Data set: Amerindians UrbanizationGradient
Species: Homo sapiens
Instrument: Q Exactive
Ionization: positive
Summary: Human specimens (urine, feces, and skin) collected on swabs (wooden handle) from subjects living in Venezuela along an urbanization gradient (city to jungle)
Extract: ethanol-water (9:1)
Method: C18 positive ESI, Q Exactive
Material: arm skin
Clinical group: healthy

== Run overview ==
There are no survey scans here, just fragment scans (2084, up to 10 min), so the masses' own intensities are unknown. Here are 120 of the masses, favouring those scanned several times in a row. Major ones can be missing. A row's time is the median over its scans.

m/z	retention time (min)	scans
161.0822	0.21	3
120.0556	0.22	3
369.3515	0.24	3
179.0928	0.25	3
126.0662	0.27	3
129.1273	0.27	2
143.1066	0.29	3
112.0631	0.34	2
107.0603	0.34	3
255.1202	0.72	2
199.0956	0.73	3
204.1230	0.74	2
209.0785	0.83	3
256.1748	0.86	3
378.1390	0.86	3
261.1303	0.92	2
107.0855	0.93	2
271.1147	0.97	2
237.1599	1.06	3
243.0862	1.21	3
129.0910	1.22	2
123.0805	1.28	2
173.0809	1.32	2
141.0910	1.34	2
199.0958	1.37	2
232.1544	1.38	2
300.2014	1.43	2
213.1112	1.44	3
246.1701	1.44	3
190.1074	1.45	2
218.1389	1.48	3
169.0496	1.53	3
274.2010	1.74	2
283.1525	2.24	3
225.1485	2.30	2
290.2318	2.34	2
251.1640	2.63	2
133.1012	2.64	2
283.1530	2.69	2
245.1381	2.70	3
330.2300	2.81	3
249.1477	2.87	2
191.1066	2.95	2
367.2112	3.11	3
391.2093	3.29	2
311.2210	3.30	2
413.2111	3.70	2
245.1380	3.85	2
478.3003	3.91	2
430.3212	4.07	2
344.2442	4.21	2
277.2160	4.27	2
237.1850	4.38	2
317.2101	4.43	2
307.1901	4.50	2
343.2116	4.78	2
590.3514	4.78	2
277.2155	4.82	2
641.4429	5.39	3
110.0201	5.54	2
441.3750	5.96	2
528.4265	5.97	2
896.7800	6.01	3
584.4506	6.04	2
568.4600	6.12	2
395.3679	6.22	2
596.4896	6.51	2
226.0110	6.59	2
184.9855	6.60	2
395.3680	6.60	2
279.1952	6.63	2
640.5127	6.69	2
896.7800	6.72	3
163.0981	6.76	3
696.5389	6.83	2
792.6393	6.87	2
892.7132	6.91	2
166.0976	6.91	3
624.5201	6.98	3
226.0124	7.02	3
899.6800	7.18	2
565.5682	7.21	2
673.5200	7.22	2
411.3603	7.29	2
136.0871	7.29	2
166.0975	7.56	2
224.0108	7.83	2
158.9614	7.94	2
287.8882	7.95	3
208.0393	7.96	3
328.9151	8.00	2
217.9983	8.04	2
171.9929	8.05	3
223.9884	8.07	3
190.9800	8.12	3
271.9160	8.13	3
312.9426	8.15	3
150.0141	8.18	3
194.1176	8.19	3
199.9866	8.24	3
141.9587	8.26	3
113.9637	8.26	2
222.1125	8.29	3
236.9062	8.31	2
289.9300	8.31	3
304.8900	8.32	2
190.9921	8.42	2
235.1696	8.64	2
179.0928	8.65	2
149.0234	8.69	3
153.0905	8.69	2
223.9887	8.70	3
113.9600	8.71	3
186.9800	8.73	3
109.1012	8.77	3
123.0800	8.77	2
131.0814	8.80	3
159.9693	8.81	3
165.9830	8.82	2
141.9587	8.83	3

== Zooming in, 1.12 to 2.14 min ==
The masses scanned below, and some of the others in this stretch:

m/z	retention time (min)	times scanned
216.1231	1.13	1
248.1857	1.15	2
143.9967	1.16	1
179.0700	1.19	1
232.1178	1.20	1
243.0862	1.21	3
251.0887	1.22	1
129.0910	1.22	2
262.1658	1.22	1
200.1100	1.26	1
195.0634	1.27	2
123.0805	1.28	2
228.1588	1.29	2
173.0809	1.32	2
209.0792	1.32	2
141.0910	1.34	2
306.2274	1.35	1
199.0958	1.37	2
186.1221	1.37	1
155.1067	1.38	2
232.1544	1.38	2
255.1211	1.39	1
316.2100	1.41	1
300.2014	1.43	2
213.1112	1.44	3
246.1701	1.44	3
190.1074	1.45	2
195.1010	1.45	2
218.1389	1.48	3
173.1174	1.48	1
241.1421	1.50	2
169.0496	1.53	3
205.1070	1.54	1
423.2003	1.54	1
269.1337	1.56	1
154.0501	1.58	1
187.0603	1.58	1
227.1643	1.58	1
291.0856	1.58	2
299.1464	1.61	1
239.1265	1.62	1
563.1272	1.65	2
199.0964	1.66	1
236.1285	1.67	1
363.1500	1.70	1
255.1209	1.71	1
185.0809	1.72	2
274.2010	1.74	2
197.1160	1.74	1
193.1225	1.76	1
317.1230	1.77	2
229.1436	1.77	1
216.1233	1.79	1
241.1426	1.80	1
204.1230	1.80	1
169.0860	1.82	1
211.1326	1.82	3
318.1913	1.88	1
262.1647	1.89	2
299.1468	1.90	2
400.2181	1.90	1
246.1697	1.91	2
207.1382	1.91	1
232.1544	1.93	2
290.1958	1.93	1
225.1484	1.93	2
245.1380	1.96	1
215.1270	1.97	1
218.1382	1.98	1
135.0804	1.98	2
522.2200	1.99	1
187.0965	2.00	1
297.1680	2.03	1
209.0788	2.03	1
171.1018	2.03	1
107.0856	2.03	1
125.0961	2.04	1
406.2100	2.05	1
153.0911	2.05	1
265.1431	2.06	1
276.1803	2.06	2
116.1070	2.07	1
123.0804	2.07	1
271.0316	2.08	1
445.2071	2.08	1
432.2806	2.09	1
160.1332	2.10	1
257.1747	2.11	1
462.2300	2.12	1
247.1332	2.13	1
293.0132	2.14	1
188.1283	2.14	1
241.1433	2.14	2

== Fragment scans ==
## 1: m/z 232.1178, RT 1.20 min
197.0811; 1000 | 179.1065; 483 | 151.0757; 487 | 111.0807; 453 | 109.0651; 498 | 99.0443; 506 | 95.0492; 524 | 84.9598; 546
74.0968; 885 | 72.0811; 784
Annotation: Composition C10H18NO5+; not identified further. Confidence 1.00.
Peak assignments: m/z 95.0492 C6H7O+; m/z 99.0443 C5H7O2+; m/z 109.0651 C7H9O+; m/z 111.0807 C7H11O+; m/z 151.0757 C9H11O2+; m/z 197.0811 C10H13O4+

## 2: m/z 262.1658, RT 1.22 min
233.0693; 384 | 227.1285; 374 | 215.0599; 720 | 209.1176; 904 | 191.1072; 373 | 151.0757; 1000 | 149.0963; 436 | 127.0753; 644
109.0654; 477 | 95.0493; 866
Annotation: Composition C12H24NO5+; not identified further. Confidence 0.99.
Peak assignments: m/z 95.0493 C6H7O+; m/z 109.0654 C7H9O+; m/z 127.0753 C7H11O2+; m/z 149.0963 C10H13O+; m/z 151.0757 C9H11O2+; m/z 191.1072 C12H15O2+; m/z 209.1176 C12H17O3+; m/z 227.1285 C12H19O4+

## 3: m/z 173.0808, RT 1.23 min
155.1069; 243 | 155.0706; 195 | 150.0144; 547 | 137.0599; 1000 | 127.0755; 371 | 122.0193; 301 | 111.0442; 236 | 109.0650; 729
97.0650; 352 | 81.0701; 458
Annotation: Composition C8H13O4+; not identified further. Confidence 0.99.
Peak assignments: m/z 81.0701 C6H9+; m/z 97.0650 C6H9O+; m/z 109.0650 C7H9O+; m/z 111.0442 C6H7O2+; m/z 127.0755 C7H11O2+; m/z 137.0599 C8H9O2+; m/z 155.0706 C8H11O3+

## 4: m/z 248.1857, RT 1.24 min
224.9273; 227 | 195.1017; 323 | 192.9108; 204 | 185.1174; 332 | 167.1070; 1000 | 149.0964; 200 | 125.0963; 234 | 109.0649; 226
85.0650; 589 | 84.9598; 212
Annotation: C12H26NO4+; most likely C12H22O4 as [M+NH4]+. No structure assigned. Confidence 0.95.
Peak assignments: m/z 85.0650 C5H9O+; m/z 109.0649 C7H9O+; m/z 149.0964 C10H13O+; m/z 167.1070 C10H15O2+; m/z 185.1174 C10H17O3+

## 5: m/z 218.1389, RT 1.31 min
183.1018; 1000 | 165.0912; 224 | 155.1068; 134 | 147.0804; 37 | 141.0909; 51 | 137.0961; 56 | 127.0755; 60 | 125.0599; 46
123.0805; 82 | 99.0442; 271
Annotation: C10H20NO4+; most likely C10H16O4 as [M+NH4]+. No structure assigned. Confidence 0.99.
Peak assignments: m/z 99.0442 C5H7O2+; m/z 125.0599 C7H9O2+; m/z 127.0755 C7H11O2+; m/z 137.0961 C9H13O+; m/z 141.0909 C8H13O2+; m/z 155.1068 C9H15O2+; m/z 165.0912 C10H13O2+; m/z 183.1018 C10H15O3+
Possible structures for C10H16O4 [M+NH4]+ (probability): 6,9-dioxo-decanoic acid, CC(=O)CCC(=O)CCCCC(=O)O, p=0.18; none of these, p=0.82

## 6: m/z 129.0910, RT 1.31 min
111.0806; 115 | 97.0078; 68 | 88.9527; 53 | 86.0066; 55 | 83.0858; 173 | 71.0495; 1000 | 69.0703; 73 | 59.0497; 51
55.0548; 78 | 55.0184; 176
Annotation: C7H13O2+; most likely C7H12O2 as [M+H]+. No structure assigned. Confidence 0.94.
Peak assignments: m/z 55.0184 C3H3O+; m/z 55.0548 C4H7+; m/z 59.0497 C3H7O+; m/z 69.0703 C5H9+; m/z 71.0495 C4H7O+; m/z 83.0858 C6H11+; m/z 111.0806 C7H11O+

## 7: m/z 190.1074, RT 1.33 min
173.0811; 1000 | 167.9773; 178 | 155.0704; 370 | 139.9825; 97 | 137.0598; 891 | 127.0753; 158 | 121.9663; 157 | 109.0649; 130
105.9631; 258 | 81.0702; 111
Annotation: C8H16NO4+; most likely C8H12O4 as [M+NH4]+. No structure assigned. Confidence 0.94.
Peak assignments: m/z 81.0702 C6H9+; m/z 109.0649 C7H9O+; m/z 127.0753 C7H11O2+; m/z 137.0598 C8H9O2+; m/z 155.0704 C8H11O3+; m/z 173.0811 C8H13O4+

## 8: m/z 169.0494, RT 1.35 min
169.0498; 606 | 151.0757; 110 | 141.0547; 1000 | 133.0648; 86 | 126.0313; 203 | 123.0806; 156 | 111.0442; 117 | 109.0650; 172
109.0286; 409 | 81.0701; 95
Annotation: C8H9O4+; most likely C8H8O4 as [M+H]+. No structure assigned. Confidence 0.92.
Peak assignments: m/z 81.0701 C6H9+; m/z 109.0286 C6H5O2+; m/z 111.0442 C6H7O2+; m/z 126.0313 C6H6O3+•; m/z 141.0547 C7H9O3+; m/z 169.0498 precursor
Possible structures for C8H8O4 [M+H]+ (probability): 2,6-Dimethoxyquinone, COC1=CC(=O)C=C(OC)C1=O, p=0.10; (4-methoxy-6-oxocyclohexa-1,3-dien-1-yl) formate, COC1=CC=C(OC=O)C(=O)C1, p=0.08; (4-hydroxy-3-methoxyphenyl) formate, COc1cc(OC=O)ccc1O, p=0.07; none of these, p=0.75

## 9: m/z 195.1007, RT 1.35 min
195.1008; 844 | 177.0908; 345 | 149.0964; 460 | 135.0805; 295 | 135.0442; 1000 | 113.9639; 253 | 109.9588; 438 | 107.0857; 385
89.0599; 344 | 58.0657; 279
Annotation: C11H15O3+; most likely C11H14O3 as [M+H]+. No structure assigned. Confidence 0.95.
Peak assignments: m/z 107.0857 C8H11+; m/z 135.0442 C8H7O2+; m/z 149.0964 C10H13O+; m/z 177.0908 C11H13O2+; m/z 195.1008 precursor

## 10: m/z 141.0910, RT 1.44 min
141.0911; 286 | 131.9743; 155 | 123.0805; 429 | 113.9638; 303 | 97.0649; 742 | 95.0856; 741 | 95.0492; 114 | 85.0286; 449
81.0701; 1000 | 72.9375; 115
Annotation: Composition C8H13O2+; not identified further. Confidence 1.00.
Peak assignments: m/z 81.0701 C6H9+; m/z 85.0286 C4H5O2+; m/z 95.0492 C6H7O+; m/z 95.0856 C7H11+; m/z 97.0649 C6H9O+; m/z 141.0911 precursor

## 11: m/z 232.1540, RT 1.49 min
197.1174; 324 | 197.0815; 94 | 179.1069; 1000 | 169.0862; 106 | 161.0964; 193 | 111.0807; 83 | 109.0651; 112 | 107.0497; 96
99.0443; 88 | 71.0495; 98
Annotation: C11H22NO4+; most likely C11H18O4 as [M+NH4]+. No structure assigned. Confidence 0.97.
Peak assignments: m/z 71.0495 C4H7O+; m/z 99.0443 C5H7O2+; m/z 107.0497 C7H7O+; m/z 109.0651 C7H9O+; m/z 111.0807 C7H11O+; m/z 161.0964 C11H13O+; m/z 169.0862 C9H13O3+; m/z 179.1069 C11H15O2+; m/z 197.1174 C11H17O3+

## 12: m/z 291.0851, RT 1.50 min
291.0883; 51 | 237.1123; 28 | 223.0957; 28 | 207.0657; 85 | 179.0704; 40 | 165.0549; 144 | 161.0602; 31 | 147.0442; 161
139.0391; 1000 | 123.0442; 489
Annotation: Neutral formula C15H14O6 ([M+H]+); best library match epicatechin, SMILES Oc1cc(O)c2c(c1)OC(c1ccc(O)c(O)c1)C(O)C2. The spectrum does not separate it from 3`,4,4`,5,7-Pentahydroxyflavan (Oc1cc(O)c2c(c1)OC(c1ccc(O)c(O)c1)CC2O).
Peak assignments: m/z 123.0442 C7H7O2+; m/z 139.0391 C7H7O3+; m/z 147.0442 C9H7O2+; m/z 161.0602 C10H9O2+; m/z 165.0549 C9H9O3+; m/z 179.0704 C10H11O3+; m/z 207.0657 C11H11O4+; m/z 291.0883 precursor

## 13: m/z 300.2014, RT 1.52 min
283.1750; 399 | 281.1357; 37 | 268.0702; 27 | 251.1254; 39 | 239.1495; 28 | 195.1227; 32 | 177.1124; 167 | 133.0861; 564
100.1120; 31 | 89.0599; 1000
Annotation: [M+NH4]+ of C12H26O7: Hexaethylene glycol, OCCOCCOCCOCCOCCOCCO. Confidence 0.94. Class: Organooxygen compounds.
Peak assignments: m/z 89.0599 C4H9O2+ (*CCOCCO); m/z 283.1750 C12H27O7+
Possible structures for C12H26O7 [M+NH4]+ (probability): Hexaethylene glycol, OCCOCCOCCOCCOCCOCCO, p=0.94; none of these, p=0.06

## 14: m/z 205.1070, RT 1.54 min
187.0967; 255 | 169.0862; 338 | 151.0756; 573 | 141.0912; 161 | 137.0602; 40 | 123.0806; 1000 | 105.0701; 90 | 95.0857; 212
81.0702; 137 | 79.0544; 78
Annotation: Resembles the [M+H]+ spectrum of Hydroxysebacic acid (O=C(O)CCCCCCC(O)CC(=O)O, m/z 219.1227); the precursor differs by -CH2. Likely C9H16O5, observed as [M+H]+. The link is tentative.
Peak assignments: m/z 79.0544 C6H7+; m/z 81.0702 C6H9+; m/z 95.0857 C7H11+; m/z 105.0701 C8H9+; m/z 141.0912 C8H13O2+; m/z 151.0756 C9H11O2+; m/z 169.0862 C9H13O3+; m/z 187.0967 C9H15O4+

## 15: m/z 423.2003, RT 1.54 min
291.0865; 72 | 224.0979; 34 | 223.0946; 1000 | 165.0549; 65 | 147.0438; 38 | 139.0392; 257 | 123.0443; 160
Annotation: This mass peaks at the same time as that of scan 5, and together they fit one molecule, C10H16O4, as [M+NH4]+ there and [2M+Na]+ here. That would make the ion C20H32NaO8+.
Peak assignments: m/z 123.0443 C7H7O2+; m/z 139.0392 C7H7O3+; m/z 165.0549 C9H9O3+; m/z 223.0946 C10H16NaO4+

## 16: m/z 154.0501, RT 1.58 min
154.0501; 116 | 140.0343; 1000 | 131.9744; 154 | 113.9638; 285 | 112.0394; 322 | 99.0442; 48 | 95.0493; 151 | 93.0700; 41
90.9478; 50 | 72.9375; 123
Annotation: C7H8NO3+; most likely C7H7NO3 as [M+H]+. No structure assigned. Confidence 0.97.
Peak assignments: m/z 95.0493 C6H7O+; m/z 99.0442 C5H7O2+; m/z 112.0394 C5H6NO2+; m/z 140.0343 C6H6NO3+; m/z 154.0501 precursor

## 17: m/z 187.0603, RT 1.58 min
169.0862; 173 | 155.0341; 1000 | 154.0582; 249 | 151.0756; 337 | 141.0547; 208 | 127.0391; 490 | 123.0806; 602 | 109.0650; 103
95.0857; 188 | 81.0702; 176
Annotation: C8H11O5+; most likely C8H10O5 as [M+H]+. No structure assigned. Confidence 0.80.
Peak assignments: m/z 81.0702 C6H9+; m/z 109.0650 C7H9O+; m/z 127.0391 C6H7O3+; m/z 141.0547 C7H9O3+; m/z 155.0341 C7H7O4+
Possible structures for C8H10O5 [M+H]+ (probability): methyl 2-(3-methoxy-5-oxo-2H-furan-2-yl)acetate, COC(=O)CC1OC(=O)C=C1OC, p=0.18; none of these, p=0.82

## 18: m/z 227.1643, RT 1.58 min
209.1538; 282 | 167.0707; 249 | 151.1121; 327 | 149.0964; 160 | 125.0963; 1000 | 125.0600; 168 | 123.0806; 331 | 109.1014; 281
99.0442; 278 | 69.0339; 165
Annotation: C13H23O3+; most likely C13H22O3 as [M+H]+. No structure assigned. Confidence 0.99.
Peak assignments: m/z 69.0339 C4H5O+; m/z 99.0442 C5H7O2+; m/z 109.1014 C8H13+; m/z 125.0600 C7H9O2+; m/z 149.0964 C10H13O+; m/z 151.1121 C10H15O+; m/z 209.1538 C13H21O2+

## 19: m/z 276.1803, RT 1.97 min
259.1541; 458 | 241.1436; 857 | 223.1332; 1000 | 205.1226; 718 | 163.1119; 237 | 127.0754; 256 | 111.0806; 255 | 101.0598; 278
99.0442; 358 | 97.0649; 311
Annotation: C13H26NO5+; most likely C13H22O5 as [M+NH4]+. No structure assigned. Confidence 0.99.
Peak assignments: m/z 97.0649 C6H9O+; m/z 99.0442 C5H7O2+; m/z 101.0598 C5H9O2+; m/z 111.0806 C7H11O+; m/z 127.0754 C7H11O2+; m/z 163.1119 C11H15O+; m/z 205.1226 C13H17O2+; m/z 223.1332 C13H19O3+; m/z 241.1436 C13H21O4+; m/z 259.1541 C13H23O5+

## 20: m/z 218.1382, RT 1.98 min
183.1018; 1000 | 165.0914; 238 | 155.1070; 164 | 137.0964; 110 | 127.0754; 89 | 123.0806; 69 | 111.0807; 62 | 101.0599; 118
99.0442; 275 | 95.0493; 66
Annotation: C10H20NO4+; most likely C10H16O4 as [M+NH4]+. No structure assigned. Confidence 0.97.
Peak assignments: m/z 95.0493 C6H7O+; m/z 99.0442 C5H7O2+; m/z 101.0599 C5H9O2+; m/z 111.0807 C7H11O+; m/z 127.0754 C7H11O2+; m/z 137.0964 C9H13O+; m/z 155.1070 C9H15O2+; m/z 165.0914 C10H13O2+; m/z 183.1018 C10H15O3+
Possible structures for C10H16O4 [M+NH4]+ (probability): 6,9-dioxo-decanoic acid, CC(=O)CCC(=O)CCCCC(=O)O, p=0.17; none of these, p=0.83

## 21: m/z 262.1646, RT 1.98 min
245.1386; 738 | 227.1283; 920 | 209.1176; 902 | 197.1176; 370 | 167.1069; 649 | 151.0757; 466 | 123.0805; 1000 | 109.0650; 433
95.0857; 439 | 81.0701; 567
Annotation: C12H24NO5+; most likely C12H20O5 as [M+NH4]+. No structure assigned. Confidence 0.97.
Peak assignments: m/z 81.0701 C6H9+; m/z 95.0857 C7H11+; m/z 109.0650 C7H9O+; m/z 151.0757 C9H11O2+; m/z 167.1069 C10H15O2+; m/z 197.1176 C11H17O3+; m/z 209.1176 C12H17O3+; m/z 227.1283 C12H19O4+; m/z 245.1386 C12H21O5+

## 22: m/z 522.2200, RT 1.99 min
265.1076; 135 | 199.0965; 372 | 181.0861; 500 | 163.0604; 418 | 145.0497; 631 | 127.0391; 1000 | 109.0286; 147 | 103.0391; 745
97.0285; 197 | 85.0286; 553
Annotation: C22H36NO13+; most likely C22H32O13 as [M+NH4]+. No structure assigned. Confidence 0.99.
Peak assignments: m/z 85.0286 C4H5O2+; m/z 97.0285 C5H5O2+; m/z 103.0391 C4H7O3+; m/z 109.0286 C6H5O2+; m/z 127.0391 C6H7O3+; m/z 145.0497 C6H9O4+; m/z 163.0604 C6H11O5+; m/z 181.0861 C10H13O3+; m/z 199.0965 C10H15O4+; m/z 265.1076 C14H17O5+

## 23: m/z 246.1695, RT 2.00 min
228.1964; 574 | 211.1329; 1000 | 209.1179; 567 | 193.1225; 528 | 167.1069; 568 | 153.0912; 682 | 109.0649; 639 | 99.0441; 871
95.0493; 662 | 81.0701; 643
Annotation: Composition C12H24NO4+; not identified further. Confidence 1.00.
Peak assignments: m/z 81.0701 C6H9+; m/z 95.0493 C6H7O+; m/z 99.0441 C5H7O2+; m/z 109.0649 C7H9O+; m/z 153.0912 C9H13O2+; m/z 167.1069 C10H15O2+; m/z 193.1225 C12H17O2+; m/z 211.1329 C12H19O3+

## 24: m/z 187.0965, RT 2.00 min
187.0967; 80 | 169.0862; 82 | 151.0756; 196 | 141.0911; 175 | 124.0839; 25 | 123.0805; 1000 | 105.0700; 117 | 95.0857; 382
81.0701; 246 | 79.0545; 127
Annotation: Composition C9H15O4+; not identified further. Confidence 1.00.
Peak assignments: m/z 79.0545 C6H7+; m/z 81.0701 C6H9+; m/z 95.0857 C7H11+; m/z 105.0700 C8H9+; m/z 141.0911 C8H13O2+; m/z 151.0756 C9H11O2+; m/z 169.0862 C9H13O3+; m/z 187.0967 precursor

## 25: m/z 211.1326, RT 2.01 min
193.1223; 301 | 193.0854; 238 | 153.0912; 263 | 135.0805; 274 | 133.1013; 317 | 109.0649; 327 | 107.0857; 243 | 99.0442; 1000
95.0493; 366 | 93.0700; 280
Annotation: Composition C12H19O3+; not identified further. Confidence 1.00.
Peak assignments: m/z 93.0700 C7H9+; m/z 95.0493 C6H7O+; m/z 99.0442 C5H7O2+; m/z 107.0857 C8H11+; m/z 109.0649 C7H9O+; m/z 153.0912 C9H13O2+; m/z 193.1223 C12H17O2+

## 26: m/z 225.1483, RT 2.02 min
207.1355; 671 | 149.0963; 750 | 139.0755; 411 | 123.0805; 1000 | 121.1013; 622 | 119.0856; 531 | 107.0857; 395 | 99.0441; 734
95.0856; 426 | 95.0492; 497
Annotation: Composition C13H21O3+; not identified further. Confidence 1.00.
Peak assignments: m/z 95.0492 C6H7O+; m/z 95.0856 C7H11+; m/z 99.0441 C5H7O2+; m/z 107.0857 C8H11+; m/z 119.0856 C9H11+; m/z 139.0755 C8H11O2+; m/z 149.0963 C10H13O+

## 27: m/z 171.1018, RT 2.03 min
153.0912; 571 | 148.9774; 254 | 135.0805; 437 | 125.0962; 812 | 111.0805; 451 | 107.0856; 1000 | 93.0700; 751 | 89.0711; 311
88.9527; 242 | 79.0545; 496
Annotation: C9H15O3+; most likely C9H14O3 as [M+H]+. No structure assigned. Confidence 0.96.
Peak assignments: m/z 79.0545 C6H7+; m/z 93.0700 C7H9+; m/z 107.0856 C8H11+; m/z 111.0805 C7H11O+; m/z 153.0912 C9H13O2+

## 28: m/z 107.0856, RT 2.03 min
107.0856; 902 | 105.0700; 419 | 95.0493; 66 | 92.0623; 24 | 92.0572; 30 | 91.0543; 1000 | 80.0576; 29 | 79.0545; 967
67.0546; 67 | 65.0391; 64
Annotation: Composition C8H11+; not identified further. Confidence 1.00.
Peak assignments: m/z 65.0391 C5H5+; m/z 67.0546 C5H7+; m/z 79.0545 C6H7+; m/z 91.0543 C7H7+; m/z 107.0856 precursor

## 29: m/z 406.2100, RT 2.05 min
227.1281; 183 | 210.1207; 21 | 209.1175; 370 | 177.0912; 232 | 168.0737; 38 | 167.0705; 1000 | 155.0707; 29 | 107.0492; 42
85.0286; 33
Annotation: C18H32NO9+; most likely C18H28O9 as [M+NH4]+. No structure assigned. Confidence 0.99.
Peak assignments: m/z 107.0492 C7H7O+; m/z 167.0705 C9H11O3+; m/z 177.0912 C11H13O2+; m/z 209.1175 C12H17O3+; m/z 227.1281 C12H19O4+

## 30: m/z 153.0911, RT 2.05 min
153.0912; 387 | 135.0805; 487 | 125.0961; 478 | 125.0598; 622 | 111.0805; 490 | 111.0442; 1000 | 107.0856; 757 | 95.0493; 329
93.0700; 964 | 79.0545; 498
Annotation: Comes out with scan 27, and the two masses fit one molecule, C9H14O3, as [M+H]+ there and [M+H-H2O]+ here. So this ion is probably C9H13O2+.
Peak assignments: m/z 79.0545 C6H7+; m/z 93.0700 C7H9+; m/z 95.0493 C6H7O+; m/z 107.0856 C8H11+; m/z 111.0442 C6H7O2+; m/z 111.0805 C7H11O+; m/z 125.0598 C7H9O2+; m/z 153.0912 precursor

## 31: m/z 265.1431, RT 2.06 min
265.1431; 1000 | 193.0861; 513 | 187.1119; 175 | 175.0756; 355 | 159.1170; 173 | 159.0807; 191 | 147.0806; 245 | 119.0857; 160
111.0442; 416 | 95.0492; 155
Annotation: Composition C15H21O4+; not identified further. Confidence 1.00.
Peak assignments: m/z 95.0492 C6H7O+; m/z 111.0442 C6H7O2+; m/z 119.0857 C9H11+; m/z 147.0806 C10H11O+; m/z 159.0807 C11H11O+; m/z 159.1170 C12H15+; m/z 175.0756 C11H11O2+; m/z 187.1119 C13H15O+; m/z 193.0861 C11H13O3+; m/z 265.1431 precursor

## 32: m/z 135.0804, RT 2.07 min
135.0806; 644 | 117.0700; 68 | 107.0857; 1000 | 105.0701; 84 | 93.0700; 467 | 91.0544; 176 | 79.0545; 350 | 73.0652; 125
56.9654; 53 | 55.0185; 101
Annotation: Composition C9H11O+; not identified further. Confidence 1.00.
Peak assignments: m/z 55.0185 C3H3O+; m/z 79.0545 C6H7+; m/z 91.0544 C7H7+; m/z 93.0700 C7H9+; m/z 105.0701 C8H9+; m/z 107.0857 C8H11+; m/z 117.0700 C9H9+

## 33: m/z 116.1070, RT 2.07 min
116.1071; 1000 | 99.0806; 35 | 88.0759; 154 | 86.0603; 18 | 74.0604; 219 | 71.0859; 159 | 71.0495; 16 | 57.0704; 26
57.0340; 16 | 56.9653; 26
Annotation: Composition C6H14NO+; not identified further. Confidence 1.00.
Peak assignments: m/z 57.0340 C3H5O+; m/z 57.0704 C4H9+; m/z 71.0495 C4H7O+; m/z 71.0859 C5H11+; m/z 74.0604 C3H8NO+; m/z 86.0603 C4H8NO+; m/z 88.0759 C4H10NO+; m/z 99.0806 C6H11O+; m/z 116.1071 precursor

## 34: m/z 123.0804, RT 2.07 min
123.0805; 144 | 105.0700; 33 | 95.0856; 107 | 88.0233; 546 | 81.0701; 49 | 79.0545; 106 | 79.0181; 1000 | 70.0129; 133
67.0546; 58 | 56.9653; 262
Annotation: C8H11O+; most likely C8H10O as [M+H]+. No structure assigned. Confidence 0.98.
Peak assignments: m/z 67.0546 C5H7+; m/z 79.0181 C5H3O+; m/z 79.0545 C6H7+; m/z 81.0701 C6H9+; m/z 95.0856 C7H11+

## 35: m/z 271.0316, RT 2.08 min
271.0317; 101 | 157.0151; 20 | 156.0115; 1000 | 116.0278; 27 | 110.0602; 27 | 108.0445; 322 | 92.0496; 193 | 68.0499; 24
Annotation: [M+H]+ of sulfamethizole (C9H10N4O2S2); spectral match. Cc1nnc(NS(=O)(=O)c2ccc(N)cc2)s1.
Peak assignments: m/z 92.0496 C6H6N+ (*c1ccc(N)cc1); m/z 108.0445 C6H6NO+; m/z 110.0602 C6H8NO+; m/z 116.0278 C3H6N3S+; m/z 156.0115 C6H6NO2S+ (*S(=O)(=O)c1ccc(N)cc1); m/z 271.0317 precursor

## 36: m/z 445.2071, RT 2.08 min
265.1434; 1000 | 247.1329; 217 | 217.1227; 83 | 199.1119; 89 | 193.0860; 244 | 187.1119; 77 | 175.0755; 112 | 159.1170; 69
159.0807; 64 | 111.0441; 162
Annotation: C21H32O10, [M+H]+, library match (level 2). SMILES CC(C=CC1(O)C2(C)COC1(C)CC(OC1OC(CO)C(O)C(O)C1O)C2)=CC(=O)O Regioisomers cannot be ruled out by MS2.
Peak assignments: m/z 111.0441 C6H7O2+; m/z 159.0807 C11H11O+; m/z 159.1170 C12H15+; m/z 175.0755 C11H11O2+; m/z 187.1119 C13H15O+; m/z 193.0860 C11H13O3+; m/z 199.1119 C14H15O+; m/z 217.1227 C14H17O2+; m/z 247.1329 C15H19O3+; m/z 265.1434 C15H21O4+

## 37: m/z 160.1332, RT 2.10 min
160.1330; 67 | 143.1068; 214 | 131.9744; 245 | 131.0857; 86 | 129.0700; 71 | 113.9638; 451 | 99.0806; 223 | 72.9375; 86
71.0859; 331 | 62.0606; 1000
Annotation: Composition C8H18NO2+; not identified further. Confidence 1.00.
Peak assignments: m/z 62.0606 C2H8NO+; m/z 71.0859 C5H11+; m/z 99.0806 C6H11O+; m/z 143.1068 C8H15O2+; m/z 160.1330 precursor

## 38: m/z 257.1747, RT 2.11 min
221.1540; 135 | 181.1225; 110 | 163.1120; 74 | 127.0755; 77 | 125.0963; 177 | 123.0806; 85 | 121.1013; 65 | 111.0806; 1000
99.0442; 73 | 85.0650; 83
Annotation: Composition C14H25O4+; not identified further. Confidence 0.99.
Peak assignments: m/z 85.0650 C5H9O+; m/z 99.0442 C5H7O2+; m/z 111.0806 C7H11O+; m/z 127.0755 C7H11O2+; m/z 163.1120 C11H15O+; m/z 181.1225 C11H17O2+; m/z 221.1540 C14H21O2+

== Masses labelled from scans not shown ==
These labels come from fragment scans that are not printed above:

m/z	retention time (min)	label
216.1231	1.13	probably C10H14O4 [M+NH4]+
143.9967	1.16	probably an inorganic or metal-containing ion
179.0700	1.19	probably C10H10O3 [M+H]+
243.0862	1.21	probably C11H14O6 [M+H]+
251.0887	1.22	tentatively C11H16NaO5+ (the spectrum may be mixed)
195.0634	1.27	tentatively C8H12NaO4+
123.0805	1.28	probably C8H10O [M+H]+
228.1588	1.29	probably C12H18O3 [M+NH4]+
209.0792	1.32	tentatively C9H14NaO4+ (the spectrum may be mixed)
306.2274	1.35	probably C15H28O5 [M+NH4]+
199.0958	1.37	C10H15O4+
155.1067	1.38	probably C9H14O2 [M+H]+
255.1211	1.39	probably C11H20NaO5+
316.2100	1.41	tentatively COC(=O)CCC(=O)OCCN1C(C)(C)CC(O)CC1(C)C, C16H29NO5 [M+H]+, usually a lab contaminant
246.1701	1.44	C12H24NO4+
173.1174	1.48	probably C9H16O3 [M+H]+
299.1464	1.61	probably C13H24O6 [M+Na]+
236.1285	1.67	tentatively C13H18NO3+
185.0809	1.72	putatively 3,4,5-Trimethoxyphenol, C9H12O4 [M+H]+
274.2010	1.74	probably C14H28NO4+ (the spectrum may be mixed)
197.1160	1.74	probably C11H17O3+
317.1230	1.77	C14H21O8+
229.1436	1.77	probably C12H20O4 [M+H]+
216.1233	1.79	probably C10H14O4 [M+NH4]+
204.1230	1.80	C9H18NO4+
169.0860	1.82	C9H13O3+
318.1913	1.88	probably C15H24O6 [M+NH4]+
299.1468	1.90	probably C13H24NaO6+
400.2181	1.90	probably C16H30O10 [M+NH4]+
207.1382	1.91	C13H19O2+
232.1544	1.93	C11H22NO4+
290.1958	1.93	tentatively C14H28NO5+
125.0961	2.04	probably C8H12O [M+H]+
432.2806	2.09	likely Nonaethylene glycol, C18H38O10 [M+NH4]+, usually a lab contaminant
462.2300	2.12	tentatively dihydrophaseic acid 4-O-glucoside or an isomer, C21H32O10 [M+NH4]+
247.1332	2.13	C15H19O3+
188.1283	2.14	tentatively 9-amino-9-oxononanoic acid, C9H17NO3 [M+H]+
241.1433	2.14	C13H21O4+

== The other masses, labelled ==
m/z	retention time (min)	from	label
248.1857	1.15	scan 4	probably C12H22O4 [M+NH4]+
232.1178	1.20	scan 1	C10H18NO5+
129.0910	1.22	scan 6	probably C7H12O2 [M+H]+
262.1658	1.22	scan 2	C12H24NO5+
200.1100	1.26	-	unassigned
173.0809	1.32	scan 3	C8H13O4+
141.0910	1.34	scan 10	C8H13O2+
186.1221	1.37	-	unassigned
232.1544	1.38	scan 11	probably C11H18O4 [M+NH4]+
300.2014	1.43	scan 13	Hexaethylene glycol, C12H26O7 [M+NH4]+, usually a lab contaminant
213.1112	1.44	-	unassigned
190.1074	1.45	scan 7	probably C8H12O4 [M+NH4]+
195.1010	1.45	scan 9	probably C11H14O3 [M+H]+
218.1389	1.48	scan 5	probably C10H16O4 [M+NH4]+
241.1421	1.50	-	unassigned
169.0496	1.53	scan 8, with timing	probably [M+H-H2O]+ of the molecule that gives 187.0603 (C8H10O5)
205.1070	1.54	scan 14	probably C9H16O5 [M+H]+
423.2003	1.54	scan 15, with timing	probably [2M+Na]+ of the molecule that gives 218.1389 (C10H16O4)
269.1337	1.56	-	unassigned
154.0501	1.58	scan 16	probably C7H7NO3 [M+H]+
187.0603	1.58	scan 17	probably C8H10O5 [M+H]+
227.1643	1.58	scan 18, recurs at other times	probably C13H22O3 [M+H]+ (perhaps background, or a peak's tail)
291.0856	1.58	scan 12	putatively epicatechin or an isomer, C15H14O6 [M+H]+
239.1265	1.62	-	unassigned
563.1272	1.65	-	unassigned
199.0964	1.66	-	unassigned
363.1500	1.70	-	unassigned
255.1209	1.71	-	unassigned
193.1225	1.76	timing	probably [M+H-2H2O]+ of the molecule that gives 229.1436 (C12H20O4)
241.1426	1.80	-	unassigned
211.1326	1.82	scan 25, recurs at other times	C12H19O3+ (perhaps background, or a peak's tail)
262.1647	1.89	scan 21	probably C12H20O5 [M+NH4]+
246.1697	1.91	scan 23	C12H24NO4+
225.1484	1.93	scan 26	C13H21O3+
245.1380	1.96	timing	probably [M+H]+ of the molecule that gives 262.1647 (C12H20O5)
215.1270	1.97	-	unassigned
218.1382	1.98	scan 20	probably C10H16O4 [M+NH4]+
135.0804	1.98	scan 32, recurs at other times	C9H11O+ (perhaps background, or a peak's tail)
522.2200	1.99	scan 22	probably C22H32O13 [M+NH4]+
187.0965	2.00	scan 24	C9H15O4+
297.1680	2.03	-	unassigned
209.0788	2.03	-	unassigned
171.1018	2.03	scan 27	probably C9H14O3 [M+H]+
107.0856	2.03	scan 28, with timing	probably [M+H-H2O]+ of the molecule that gives 125.0961 (C8H12O)
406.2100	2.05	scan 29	probably C18H28O9 [M+NH4]+
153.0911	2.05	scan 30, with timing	probably [M+H-H2O]+ of the molecule that gives 171.1018 (C9H14O3)
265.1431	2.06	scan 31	C15H21O4+
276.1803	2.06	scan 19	probably C13H22O5 [M+NH4]+
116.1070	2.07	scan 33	C6H14NO+
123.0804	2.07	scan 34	probably C8H10O [M+H]+
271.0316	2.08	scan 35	putatively sulfamethizole, C9H10N4O2S2 [M+H]+, often an added standard
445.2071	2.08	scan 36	putatively CC(C=CC1(O)C2(C)COC1(C)CC(OC1OC(CO)C(O)C(O)C1O)C2)=CC(=O)O or an isomer, C21H32O10 [M+H]+
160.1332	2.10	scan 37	C8H18NO2+
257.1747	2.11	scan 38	C14H25O4+
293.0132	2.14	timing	probably [M+Na]+ of the molecule that gives 271.0316 (putatively sulfamethizole), often an added standard

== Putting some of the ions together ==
- At 1.48 min, 2 masses probably come from one molecule, C10H16O4: 218.1389 [M+NH4]+ and 423.2003 [2M+Na]+.
- At 1.58 min, 2 masses probably come from one molecule, C8H10O5: 187.0603 [M+H]+ and 169.0496 [M+H-H2O]+.
- At 1.77 min, 2 masses probably come from one molecule, C12H20O4: 229.1436 [M+H]+ and 193.1225 [M+H-2H2O]+.
- At 1.89 min, 2 masses probably come from one molecule, C12H20O5: 262.1647 [M+NH4]+ and 245.1380 [M+H]+.
- At 2.03 min, 2 masses probably come from one molecule, C9H14O3: 171.1018 [M+H]+ and 153.0911 [M+H-H2O]+.
- At 2.04 min, 2 masses probably come from one molecule, C8H12O: 125.0961 [M+H]+ and 107.0856 [M+H-H2O]+.
- At 2.08 min, 2 masses probably come from one molecule, putatively sulfamethizole (C9H10N4O2S2), often an added standard: 271.0316 [M+H]+ and 293.0132 [M+Na]+.